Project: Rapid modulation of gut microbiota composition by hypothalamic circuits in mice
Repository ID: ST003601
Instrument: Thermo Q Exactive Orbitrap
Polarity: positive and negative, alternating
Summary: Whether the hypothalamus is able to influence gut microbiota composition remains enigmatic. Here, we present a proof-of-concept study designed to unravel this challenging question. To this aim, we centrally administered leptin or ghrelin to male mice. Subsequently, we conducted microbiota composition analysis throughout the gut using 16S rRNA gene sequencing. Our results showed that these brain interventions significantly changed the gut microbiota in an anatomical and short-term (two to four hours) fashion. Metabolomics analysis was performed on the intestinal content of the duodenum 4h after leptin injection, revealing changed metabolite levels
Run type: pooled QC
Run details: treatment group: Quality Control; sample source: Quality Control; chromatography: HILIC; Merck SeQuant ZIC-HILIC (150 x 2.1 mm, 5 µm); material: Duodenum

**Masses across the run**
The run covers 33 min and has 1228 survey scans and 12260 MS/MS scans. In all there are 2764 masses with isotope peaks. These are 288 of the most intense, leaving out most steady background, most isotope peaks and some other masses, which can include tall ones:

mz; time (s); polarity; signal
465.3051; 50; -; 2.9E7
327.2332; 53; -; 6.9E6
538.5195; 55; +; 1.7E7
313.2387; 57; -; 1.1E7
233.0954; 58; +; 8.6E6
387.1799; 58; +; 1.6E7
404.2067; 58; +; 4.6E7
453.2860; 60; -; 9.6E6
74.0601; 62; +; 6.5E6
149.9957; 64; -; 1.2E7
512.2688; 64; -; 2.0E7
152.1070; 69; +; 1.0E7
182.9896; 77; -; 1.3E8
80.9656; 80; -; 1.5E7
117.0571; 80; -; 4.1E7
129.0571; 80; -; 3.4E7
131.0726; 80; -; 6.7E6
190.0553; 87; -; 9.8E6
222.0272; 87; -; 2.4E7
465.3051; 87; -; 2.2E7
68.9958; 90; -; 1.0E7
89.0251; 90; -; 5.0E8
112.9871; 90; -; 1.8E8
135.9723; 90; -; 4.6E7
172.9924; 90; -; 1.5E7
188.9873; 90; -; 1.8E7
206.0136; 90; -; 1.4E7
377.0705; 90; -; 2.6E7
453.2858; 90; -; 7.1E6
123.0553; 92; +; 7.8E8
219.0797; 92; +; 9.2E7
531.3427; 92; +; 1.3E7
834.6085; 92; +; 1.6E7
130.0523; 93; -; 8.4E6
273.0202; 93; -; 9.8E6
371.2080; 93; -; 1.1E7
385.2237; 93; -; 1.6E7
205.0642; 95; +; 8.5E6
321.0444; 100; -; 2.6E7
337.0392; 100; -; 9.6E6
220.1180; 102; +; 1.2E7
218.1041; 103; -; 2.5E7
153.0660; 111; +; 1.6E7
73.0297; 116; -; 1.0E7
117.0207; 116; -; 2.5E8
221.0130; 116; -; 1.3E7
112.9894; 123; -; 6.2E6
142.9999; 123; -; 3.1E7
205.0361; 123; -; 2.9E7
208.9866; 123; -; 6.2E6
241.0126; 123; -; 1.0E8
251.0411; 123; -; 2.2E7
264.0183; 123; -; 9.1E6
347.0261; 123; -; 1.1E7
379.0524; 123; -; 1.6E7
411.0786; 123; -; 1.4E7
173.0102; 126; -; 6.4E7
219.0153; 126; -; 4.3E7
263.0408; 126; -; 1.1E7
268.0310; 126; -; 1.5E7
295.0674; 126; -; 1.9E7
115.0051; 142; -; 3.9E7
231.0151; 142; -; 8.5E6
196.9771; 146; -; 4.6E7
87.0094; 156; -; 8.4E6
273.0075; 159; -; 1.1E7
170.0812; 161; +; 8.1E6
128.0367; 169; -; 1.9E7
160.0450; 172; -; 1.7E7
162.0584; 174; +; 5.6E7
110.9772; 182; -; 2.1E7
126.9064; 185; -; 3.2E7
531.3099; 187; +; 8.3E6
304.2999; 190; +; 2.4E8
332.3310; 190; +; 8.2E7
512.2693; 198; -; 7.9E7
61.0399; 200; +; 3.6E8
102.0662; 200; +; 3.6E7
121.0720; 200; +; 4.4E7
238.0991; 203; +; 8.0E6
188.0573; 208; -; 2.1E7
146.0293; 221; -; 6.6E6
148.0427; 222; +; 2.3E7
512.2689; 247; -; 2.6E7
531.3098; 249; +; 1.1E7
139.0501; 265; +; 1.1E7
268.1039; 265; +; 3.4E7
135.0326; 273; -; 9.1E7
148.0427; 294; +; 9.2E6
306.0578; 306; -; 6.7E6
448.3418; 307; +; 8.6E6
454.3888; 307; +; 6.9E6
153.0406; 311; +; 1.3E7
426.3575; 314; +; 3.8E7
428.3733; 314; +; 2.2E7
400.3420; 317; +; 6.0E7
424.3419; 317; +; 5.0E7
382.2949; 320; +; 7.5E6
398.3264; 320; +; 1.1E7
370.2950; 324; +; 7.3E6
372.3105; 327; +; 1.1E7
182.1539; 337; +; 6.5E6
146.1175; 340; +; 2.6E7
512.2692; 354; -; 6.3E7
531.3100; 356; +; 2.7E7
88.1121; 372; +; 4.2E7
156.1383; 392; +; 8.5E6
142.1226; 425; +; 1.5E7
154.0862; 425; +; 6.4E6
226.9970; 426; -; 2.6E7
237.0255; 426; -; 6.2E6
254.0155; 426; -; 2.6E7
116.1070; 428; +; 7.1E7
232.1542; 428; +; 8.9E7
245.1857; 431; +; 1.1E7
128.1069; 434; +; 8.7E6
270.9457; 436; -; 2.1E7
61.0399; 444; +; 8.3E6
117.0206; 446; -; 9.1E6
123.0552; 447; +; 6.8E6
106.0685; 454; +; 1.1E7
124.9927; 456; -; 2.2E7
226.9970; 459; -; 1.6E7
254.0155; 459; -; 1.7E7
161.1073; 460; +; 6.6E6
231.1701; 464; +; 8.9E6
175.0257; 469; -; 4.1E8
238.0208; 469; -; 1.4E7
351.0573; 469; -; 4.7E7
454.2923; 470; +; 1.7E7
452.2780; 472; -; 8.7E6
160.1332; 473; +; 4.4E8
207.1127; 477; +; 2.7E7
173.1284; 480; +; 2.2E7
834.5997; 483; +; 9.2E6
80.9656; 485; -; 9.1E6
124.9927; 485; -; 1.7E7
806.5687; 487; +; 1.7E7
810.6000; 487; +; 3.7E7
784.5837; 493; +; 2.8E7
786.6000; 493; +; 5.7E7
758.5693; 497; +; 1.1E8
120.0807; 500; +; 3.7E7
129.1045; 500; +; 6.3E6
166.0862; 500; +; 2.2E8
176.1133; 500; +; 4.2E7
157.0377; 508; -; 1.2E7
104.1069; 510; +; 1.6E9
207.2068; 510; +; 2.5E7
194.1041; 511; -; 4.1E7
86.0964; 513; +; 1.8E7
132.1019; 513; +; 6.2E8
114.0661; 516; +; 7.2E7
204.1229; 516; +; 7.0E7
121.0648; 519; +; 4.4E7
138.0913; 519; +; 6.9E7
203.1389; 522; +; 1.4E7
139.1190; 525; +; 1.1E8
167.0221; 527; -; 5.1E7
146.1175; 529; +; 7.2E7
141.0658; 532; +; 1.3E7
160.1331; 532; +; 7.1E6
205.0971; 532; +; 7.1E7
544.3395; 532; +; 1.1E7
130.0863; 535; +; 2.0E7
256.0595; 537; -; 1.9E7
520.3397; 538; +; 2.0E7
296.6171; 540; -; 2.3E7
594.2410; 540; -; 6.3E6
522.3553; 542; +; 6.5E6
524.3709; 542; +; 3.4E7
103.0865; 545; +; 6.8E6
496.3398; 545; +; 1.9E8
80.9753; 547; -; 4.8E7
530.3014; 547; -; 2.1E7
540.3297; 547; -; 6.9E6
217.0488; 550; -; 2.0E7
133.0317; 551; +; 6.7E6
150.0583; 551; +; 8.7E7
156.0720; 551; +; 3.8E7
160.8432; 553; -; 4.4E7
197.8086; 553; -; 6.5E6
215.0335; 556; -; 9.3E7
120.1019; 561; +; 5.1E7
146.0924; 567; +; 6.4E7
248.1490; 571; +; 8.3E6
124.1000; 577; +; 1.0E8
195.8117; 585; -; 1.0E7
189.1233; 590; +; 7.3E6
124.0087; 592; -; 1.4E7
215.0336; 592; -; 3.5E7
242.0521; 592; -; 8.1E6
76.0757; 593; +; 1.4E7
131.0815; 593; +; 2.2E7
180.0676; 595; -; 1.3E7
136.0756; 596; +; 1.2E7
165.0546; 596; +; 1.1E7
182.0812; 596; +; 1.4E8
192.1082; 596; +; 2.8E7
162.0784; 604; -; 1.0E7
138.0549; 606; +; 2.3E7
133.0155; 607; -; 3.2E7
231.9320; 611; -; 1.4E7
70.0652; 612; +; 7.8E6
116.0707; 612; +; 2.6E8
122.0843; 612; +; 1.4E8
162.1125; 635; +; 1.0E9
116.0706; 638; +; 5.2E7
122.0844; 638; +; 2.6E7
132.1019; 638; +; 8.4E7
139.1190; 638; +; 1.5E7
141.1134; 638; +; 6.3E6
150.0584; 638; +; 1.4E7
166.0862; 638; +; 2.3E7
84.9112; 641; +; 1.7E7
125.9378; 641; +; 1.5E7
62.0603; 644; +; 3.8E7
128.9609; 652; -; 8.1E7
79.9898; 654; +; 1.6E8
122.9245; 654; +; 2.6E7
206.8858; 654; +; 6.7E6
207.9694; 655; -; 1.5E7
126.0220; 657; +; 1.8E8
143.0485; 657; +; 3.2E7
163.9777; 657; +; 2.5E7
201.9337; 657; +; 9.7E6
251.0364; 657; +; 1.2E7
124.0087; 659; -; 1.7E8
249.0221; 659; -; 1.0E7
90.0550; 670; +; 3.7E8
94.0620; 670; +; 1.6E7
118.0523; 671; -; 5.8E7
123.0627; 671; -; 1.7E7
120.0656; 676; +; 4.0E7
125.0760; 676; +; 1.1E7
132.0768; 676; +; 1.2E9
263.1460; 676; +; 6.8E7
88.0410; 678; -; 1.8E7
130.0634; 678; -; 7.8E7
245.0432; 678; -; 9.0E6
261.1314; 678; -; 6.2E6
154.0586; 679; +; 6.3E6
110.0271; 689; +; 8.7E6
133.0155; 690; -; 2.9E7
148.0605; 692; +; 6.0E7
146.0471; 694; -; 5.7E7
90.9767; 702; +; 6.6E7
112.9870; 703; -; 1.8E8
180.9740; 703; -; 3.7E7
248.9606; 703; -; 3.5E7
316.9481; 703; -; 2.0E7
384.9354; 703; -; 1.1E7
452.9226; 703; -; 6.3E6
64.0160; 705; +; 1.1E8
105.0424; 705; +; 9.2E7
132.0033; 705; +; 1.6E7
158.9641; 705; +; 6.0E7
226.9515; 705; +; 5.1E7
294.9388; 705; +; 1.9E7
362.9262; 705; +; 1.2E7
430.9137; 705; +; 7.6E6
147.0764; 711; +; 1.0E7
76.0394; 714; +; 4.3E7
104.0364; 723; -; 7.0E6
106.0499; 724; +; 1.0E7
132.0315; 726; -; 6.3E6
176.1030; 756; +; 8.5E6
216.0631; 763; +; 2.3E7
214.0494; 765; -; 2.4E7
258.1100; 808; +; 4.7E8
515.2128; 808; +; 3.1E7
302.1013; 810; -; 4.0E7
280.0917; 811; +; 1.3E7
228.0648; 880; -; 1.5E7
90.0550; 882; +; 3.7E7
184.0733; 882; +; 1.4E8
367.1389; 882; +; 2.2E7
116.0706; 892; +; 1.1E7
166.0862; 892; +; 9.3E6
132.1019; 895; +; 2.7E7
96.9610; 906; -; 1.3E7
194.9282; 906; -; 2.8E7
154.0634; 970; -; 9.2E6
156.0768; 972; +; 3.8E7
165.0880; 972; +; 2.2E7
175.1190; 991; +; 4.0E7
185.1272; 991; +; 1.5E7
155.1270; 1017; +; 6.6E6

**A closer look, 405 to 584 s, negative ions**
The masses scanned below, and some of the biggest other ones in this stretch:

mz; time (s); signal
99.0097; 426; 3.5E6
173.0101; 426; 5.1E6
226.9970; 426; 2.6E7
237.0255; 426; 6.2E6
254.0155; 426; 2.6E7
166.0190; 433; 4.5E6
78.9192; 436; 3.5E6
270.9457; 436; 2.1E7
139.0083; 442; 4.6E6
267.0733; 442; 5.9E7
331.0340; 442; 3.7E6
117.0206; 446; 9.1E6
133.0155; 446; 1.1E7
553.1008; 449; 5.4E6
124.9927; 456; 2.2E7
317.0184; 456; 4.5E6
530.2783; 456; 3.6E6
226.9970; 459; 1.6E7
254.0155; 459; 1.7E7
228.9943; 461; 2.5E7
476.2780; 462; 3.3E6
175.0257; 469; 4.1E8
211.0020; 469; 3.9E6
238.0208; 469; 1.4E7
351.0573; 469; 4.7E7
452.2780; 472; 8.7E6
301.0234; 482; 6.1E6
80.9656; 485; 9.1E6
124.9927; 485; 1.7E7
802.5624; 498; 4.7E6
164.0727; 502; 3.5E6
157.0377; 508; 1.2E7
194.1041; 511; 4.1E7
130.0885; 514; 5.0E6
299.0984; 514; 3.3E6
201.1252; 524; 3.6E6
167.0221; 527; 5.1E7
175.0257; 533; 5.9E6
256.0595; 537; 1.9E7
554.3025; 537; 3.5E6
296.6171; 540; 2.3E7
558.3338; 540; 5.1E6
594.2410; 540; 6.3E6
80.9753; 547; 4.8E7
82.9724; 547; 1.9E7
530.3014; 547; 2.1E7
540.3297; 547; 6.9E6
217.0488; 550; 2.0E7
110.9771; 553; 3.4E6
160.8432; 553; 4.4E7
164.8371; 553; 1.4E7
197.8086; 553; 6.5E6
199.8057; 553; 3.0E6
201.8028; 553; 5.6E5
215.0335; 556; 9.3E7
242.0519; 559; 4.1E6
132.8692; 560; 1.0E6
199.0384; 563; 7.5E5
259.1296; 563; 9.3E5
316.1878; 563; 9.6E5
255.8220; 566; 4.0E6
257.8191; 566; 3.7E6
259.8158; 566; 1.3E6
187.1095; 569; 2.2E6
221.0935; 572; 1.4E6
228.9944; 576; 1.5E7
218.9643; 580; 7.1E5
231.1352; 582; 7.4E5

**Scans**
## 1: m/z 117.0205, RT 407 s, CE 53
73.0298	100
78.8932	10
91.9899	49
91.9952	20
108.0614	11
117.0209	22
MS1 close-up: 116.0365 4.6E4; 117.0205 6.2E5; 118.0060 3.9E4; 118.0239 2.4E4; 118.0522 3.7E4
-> Precursor loses CO2 to 73.0298. Fragments with one fitting formula: 73.0298 C3H5O2-. No confident formula. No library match.

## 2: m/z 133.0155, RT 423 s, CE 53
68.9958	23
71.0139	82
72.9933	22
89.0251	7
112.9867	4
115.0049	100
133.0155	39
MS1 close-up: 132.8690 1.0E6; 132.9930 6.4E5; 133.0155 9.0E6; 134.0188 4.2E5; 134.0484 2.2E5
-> Ion formula probably C5HN4O-. This scan alone may not settle the call.

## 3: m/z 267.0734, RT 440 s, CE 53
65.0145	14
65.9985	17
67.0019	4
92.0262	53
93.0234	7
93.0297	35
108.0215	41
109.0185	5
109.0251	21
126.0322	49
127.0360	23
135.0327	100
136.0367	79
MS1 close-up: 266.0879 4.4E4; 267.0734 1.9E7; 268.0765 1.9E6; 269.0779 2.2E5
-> Likely Inosine, O=c1nc[nH]c2c1ncn2C1OC(CO)C(O)C1O (C10H12N4O5, [M-H]-). Likely class: Purine nucleosides.
Possible structures for C10H12N4O5 [M-H]- (probability):
Inosine, O=c1nc[nH]c2c1ncn2C1OC(CO)C(O)C1O, p=0.72
2-(hydroxymethyl)-5-(7H-purin-6-yloxy)oxolane-3,4-diol, OCC1OC(Oc2ncnc3nc[nH]c23)C(O)C1O, p=0.04
something else, p=0.24
Peak formulas, by exact mass:
65.0145 = C3HN2-
65.9985 = C3NO-
92.0262 = C4H2N3-
108.0215 = C6H4O2-•
126.0322 = C6H6O3-•
135.0327 = C7H5NO2-•

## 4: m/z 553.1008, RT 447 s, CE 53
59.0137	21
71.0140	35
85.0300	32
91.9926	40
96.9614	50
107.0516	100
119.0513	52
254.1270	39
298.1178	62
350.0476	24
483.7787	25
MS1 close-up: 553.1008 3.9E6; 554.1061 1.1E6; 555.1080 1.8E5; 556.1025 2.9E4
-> Ion formula probably C24H25O13S-.

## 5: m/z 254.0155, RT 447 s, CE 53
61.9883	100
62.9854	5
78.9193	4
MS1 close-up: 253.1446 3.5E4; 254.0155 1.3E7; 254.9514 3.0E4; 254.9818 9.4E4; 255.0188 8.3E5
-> Tentative formulas, best first: C7H12NO5S2-, score 0.15. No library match.

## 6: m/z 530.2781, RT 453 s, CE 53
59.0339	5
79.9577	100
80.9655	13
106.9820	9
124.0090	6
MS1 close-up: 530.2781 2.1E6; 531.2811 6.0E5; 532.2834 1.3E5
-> C26H44NO8S-; most likely C26H45NO8S as [M-H]-. No structure assigned. Likely class: Steroids and steroid derivatives.
Peak formulas, by exact mass:
80.9655 = HO3S-

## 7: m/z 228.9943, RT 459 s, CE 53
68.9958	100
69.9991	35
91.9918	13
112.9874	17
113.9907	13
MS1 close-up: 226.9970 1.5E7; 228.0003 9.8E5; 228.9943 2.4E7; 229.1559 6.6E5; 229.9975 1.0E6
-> Composition C4H3F6O4-; not identified further. Likely class: Organooxygen compounds. This scan alone may not settle the call.
Peak formulas, by exact mass:
68.9958 = CF3-

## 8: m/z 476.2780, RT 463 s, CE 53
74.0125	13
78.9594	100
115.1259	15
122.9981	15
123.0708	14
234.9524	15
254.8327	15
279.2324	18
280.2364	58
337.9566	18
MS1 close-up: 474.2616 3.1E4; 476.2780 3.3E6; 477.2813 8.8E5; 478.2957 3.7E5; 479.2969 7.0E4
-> Composition C23H43NO7P-; not identified further. This scan alone may not settle the call.

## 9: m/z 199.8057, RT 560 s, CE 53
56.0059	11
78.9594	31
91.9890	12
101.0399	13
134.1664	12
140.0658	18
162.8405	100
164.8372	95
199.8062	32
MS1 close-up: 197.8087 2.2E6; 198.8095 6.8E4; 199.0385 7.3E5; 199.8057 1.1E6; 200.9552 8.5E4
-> Reads as inorganic or metal-containing ion. This scan alone may not settle the call.

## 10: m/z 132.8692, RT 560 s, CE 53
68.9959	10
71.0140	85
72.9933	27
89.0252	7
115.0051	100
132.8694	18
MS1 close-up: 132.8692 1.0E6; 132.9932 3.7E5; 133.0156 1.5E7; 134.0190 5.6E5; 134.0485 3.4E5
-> No confident formula. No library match. The spectrum may be mixed.

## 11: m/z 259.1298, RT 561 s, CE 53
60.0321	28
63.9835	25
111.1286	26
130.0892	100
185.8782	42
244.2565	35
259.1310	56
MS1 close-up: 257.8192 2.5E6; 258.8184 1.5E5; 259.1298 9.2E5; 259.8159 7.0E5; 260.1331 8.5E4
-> Composition C11H19N2O5-; not identified further. This scan alone may not settle the call. Some main peaks are unassigned, so the spectrum may be mixed.

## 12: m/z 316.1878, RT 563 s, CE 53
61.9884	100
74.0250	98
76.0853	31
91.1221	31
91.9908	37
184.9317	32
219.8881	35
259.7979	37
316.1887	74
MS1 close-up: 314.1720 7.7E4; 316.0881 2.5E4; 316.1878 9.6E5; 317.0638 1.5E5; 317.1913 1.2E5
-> Composition C14H26N3O5-; not identified further. This scan alone may not settle the call.
Peak formulas, by exact mass:
74.0250 = C2H4NO2-
316.1887 = C14H26N3O5- (precursor)

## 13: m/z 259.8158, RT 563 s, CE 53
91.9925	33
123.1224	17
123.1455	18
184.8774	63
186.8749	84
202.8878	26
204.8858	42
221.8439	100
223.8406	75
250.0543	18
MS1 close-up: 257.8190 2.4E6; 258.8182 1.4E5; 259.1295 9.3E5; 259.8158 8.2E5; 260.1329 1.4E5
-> Reads as inorganic or metal-containing ion.

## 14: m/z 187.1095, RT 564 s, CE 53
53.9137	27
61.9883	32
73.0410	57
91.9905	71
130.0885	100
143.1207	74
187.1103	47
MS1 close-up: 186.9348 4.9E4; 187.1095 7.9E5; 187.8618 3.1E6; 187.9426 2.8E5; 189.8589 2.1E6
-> Ion formula probably C8H15N2O3-. This scan alone may not settle the call.
Peak formulas, by exact mass:
73.0410 = C2H5N2O-
130.0885 = C6H12NO2- (C2H3NO lost)
187.1103 = C8H15N2O3- (precursor)

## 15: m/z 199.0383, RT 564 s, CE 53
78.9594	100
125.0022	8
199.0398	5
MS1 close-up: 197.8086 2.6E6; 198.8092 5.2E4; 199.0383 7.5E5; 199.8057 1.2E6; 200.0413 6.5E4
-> Reads as inorganic or metal-containing ion.

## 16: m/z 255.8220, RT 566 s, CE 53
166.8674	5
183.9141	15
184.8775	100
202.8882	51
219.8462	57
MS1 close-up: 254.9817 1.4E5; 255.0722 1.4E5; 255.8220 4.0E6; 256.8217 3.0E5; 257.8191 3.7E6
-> Reads as inorganic or metal-containing ion.

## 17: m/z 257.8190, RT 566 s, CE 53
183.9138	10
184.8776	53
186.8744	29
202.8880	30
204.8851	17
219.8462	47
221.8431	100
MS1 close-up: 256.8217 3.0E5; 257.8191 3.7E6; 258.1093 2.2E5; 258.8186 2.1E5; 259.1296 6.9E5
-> Reads as inorganic or metal-containing ion.

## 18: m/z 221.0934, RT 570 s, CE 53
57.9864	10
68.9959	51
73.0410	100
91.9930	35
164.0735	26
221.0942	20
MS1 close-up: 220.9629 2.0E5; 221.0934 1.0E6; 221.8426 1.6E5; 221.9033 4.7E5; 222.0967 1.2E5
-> Likely Glycyl-phenylalanine, NCC(=O)NC(Cc1ccccc1)C(=O)O or a close isomer (C11H14N2O3, [M-H]-). Some main peaks are unassigned, so the spectrum may be mixed.

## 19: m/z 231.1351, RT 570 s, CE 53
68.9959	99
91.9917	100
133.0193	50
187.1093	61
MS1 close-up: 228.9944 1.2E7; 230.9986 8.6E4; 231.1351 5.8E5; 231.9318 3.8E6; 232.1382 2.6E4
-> Composition C10H19N2O4-; not identified further. This scan alone may not settle the call.

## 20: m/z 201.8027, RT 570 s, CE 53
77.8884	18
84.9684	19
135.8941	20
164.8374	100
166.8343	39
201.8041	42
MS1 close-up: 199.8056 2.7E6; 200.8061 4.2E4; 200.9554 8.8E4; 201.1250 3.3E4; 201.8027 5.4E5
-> Reads as inorganic or metal-containing ion.

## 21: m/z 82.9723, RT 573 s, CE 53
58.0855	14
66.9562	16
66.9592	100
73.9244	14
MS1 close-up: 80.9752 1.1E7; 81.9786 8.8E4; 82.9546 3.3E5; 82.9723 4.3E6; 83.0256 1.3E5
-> Reads as inorganic or metal-containing ion.

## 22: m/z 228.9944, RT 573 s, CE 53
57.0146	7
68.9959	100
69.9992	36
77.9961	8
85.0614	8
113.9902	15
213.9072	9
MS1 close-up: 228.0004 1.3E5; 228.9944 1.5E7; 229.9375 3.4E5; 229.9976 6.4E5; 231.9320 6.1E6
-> Ion formula probably C4H3F6O4-. This scan alone may not settle the call.
Peak formulas, by exact mass:
57.0146 = C3H2F-
68.9959 = CF3-

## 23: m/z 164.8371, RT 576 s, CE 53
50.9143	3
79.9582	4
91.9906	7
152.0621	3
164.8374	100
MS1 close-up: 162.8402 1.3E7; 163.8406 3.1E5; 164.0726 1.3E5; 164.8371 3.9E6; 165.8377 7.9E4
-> Reads as inorganic or metal-containing ion. This scan alone may not settle the call.

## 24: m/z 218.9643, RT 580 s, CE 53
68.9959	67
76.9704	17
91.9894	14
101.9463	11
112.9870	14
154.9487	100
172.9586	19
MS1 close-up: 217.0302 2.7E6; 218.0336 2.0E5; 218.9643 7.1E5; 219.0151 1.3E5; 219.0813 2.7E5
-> Reads as inorganic or metal-containing ion. This scan alone may not settle the call.

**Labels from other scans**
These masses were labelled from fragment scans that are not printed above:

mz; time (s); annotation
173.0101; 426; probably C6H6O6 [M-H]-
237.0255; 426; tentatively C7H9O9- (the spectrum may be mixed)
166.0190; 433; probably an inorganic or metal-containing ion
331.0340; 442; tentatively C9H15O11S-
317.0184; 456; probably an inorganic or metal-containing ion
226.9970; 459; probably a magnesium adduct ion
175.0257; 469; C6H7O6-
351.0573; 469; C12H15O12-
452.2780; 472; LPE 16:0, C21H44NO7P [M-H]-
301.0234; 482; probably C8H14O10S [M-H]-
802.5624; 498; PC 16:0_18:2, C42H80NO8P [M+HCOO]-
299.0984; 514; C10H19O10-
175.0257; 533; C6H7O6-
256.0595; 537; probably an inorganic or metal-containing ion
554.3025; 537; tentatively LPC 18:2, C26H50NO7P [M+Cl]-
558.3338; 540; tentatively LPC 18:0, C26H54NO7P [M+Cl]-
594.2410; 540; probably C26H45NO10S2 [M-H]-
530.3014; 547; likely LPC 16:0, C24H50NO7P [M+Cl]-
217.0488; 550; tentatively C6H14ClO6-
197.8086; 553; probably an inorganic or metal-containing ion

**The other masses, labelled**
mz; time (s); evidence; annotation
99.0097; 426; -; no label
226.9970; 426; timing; probably [M+Cl]- of the molecule that gives 237.0255 (tentatively C6H8O7)
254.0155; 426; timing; probably [M+NO3]- of the molecule that gives 237.0255 (tentatively C6H8O7)
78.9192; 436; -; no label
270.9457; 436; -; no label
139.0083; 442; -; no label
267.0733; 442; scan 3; likely Inosine, C10H12N4O5 [M-H]-
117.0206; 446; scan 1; no label
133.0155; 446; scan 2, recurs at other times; tentatively C5HN4O- (perhaps background, or a peak's tail)
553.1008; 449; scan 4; tentatively C24H25O13S-
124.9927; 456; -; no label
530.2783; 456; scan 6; probably C26H45NO8S [M-H]-
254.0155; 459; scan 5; no label
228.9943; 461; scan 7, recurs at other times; probably C4H3F6O4- (perhaps background, or a peak's tail)
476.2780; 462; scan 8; probably C23H43NO7P-
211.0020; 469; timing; probably [M+Cl]- of the molecule that gives 175.0257 (C6H8O6)
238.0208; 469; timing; probably [M+NO3]- of the molecule that gives 175.0257 (C6H8O6)
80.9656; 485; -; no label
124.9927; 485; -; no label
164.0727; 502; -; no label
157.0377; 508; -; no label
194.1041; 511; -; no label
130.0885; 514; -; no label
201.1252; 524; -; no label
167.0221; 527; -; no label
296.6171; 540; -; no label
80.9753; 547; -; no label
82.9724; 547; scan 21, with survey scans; probably an isotope peak of 80.9753
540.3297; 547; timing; probably [M+HCOO]- of the molecule that gives 530.3014 (likely LPC 16:0)
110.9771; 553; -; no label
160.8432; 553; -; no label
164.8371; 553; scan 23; probably an inorganic or metal-containing ion
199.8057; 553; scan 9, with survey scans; probably an isotope peak of 197.8086
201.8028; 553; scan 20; probably an inorganic or metal-containing ion
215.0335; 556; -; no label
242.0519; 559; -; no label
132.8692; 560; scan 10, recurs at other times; no label (perhaps background, or a peak's tail)
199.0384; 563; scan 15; probably an inorganic or metal-containing ion
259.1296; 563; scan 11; probably C11H19N2O5- (the spectrum may be mixed)
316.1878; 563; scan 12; probably C14H26N3O5-
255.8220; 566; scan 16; probably an inorganic or metal-containing ion
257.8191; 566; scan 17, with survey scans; probably an isotope peak of 255.8220
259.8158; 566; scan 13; probably an inorganic or metal-containing ion
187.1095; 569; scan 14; tentatively C8H15N2O3-
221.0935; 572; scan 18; likely Glycyl-phenylalanine or an isomer, C11H14N2O3 [M-H]- (the spectrum may be mixed)
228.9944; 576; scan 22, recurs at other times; tentatively C4H3F6O4- (perhaps background, or a peak's tail)
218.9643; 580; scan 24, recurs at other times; probably an inorganic or metal-containing ion (perhaps background, or a peak's tail)
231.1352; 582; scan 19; probably C10H19N2O4-

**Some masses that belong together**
- At 426 s, 3 masses probably come from one molecule, C6H8O7: 237.0255 [M+HCOO]-, 226.9970 [M+Cl]- and 254.0155 [M+NO3]-.
- At 469 s, 3 masses probably come from one molecule, C6H8O6: 175.0257 [M-H]-, 211.0020 [M+Cl]- and 238.0208 [M+NO3]-.
- At 547 s, 2 masses probably come from one molecule, likely LPC 16:0 (C24H50NO7P): 530.3014 [M+Cl]- and 540.3297 [M+HCOO]-.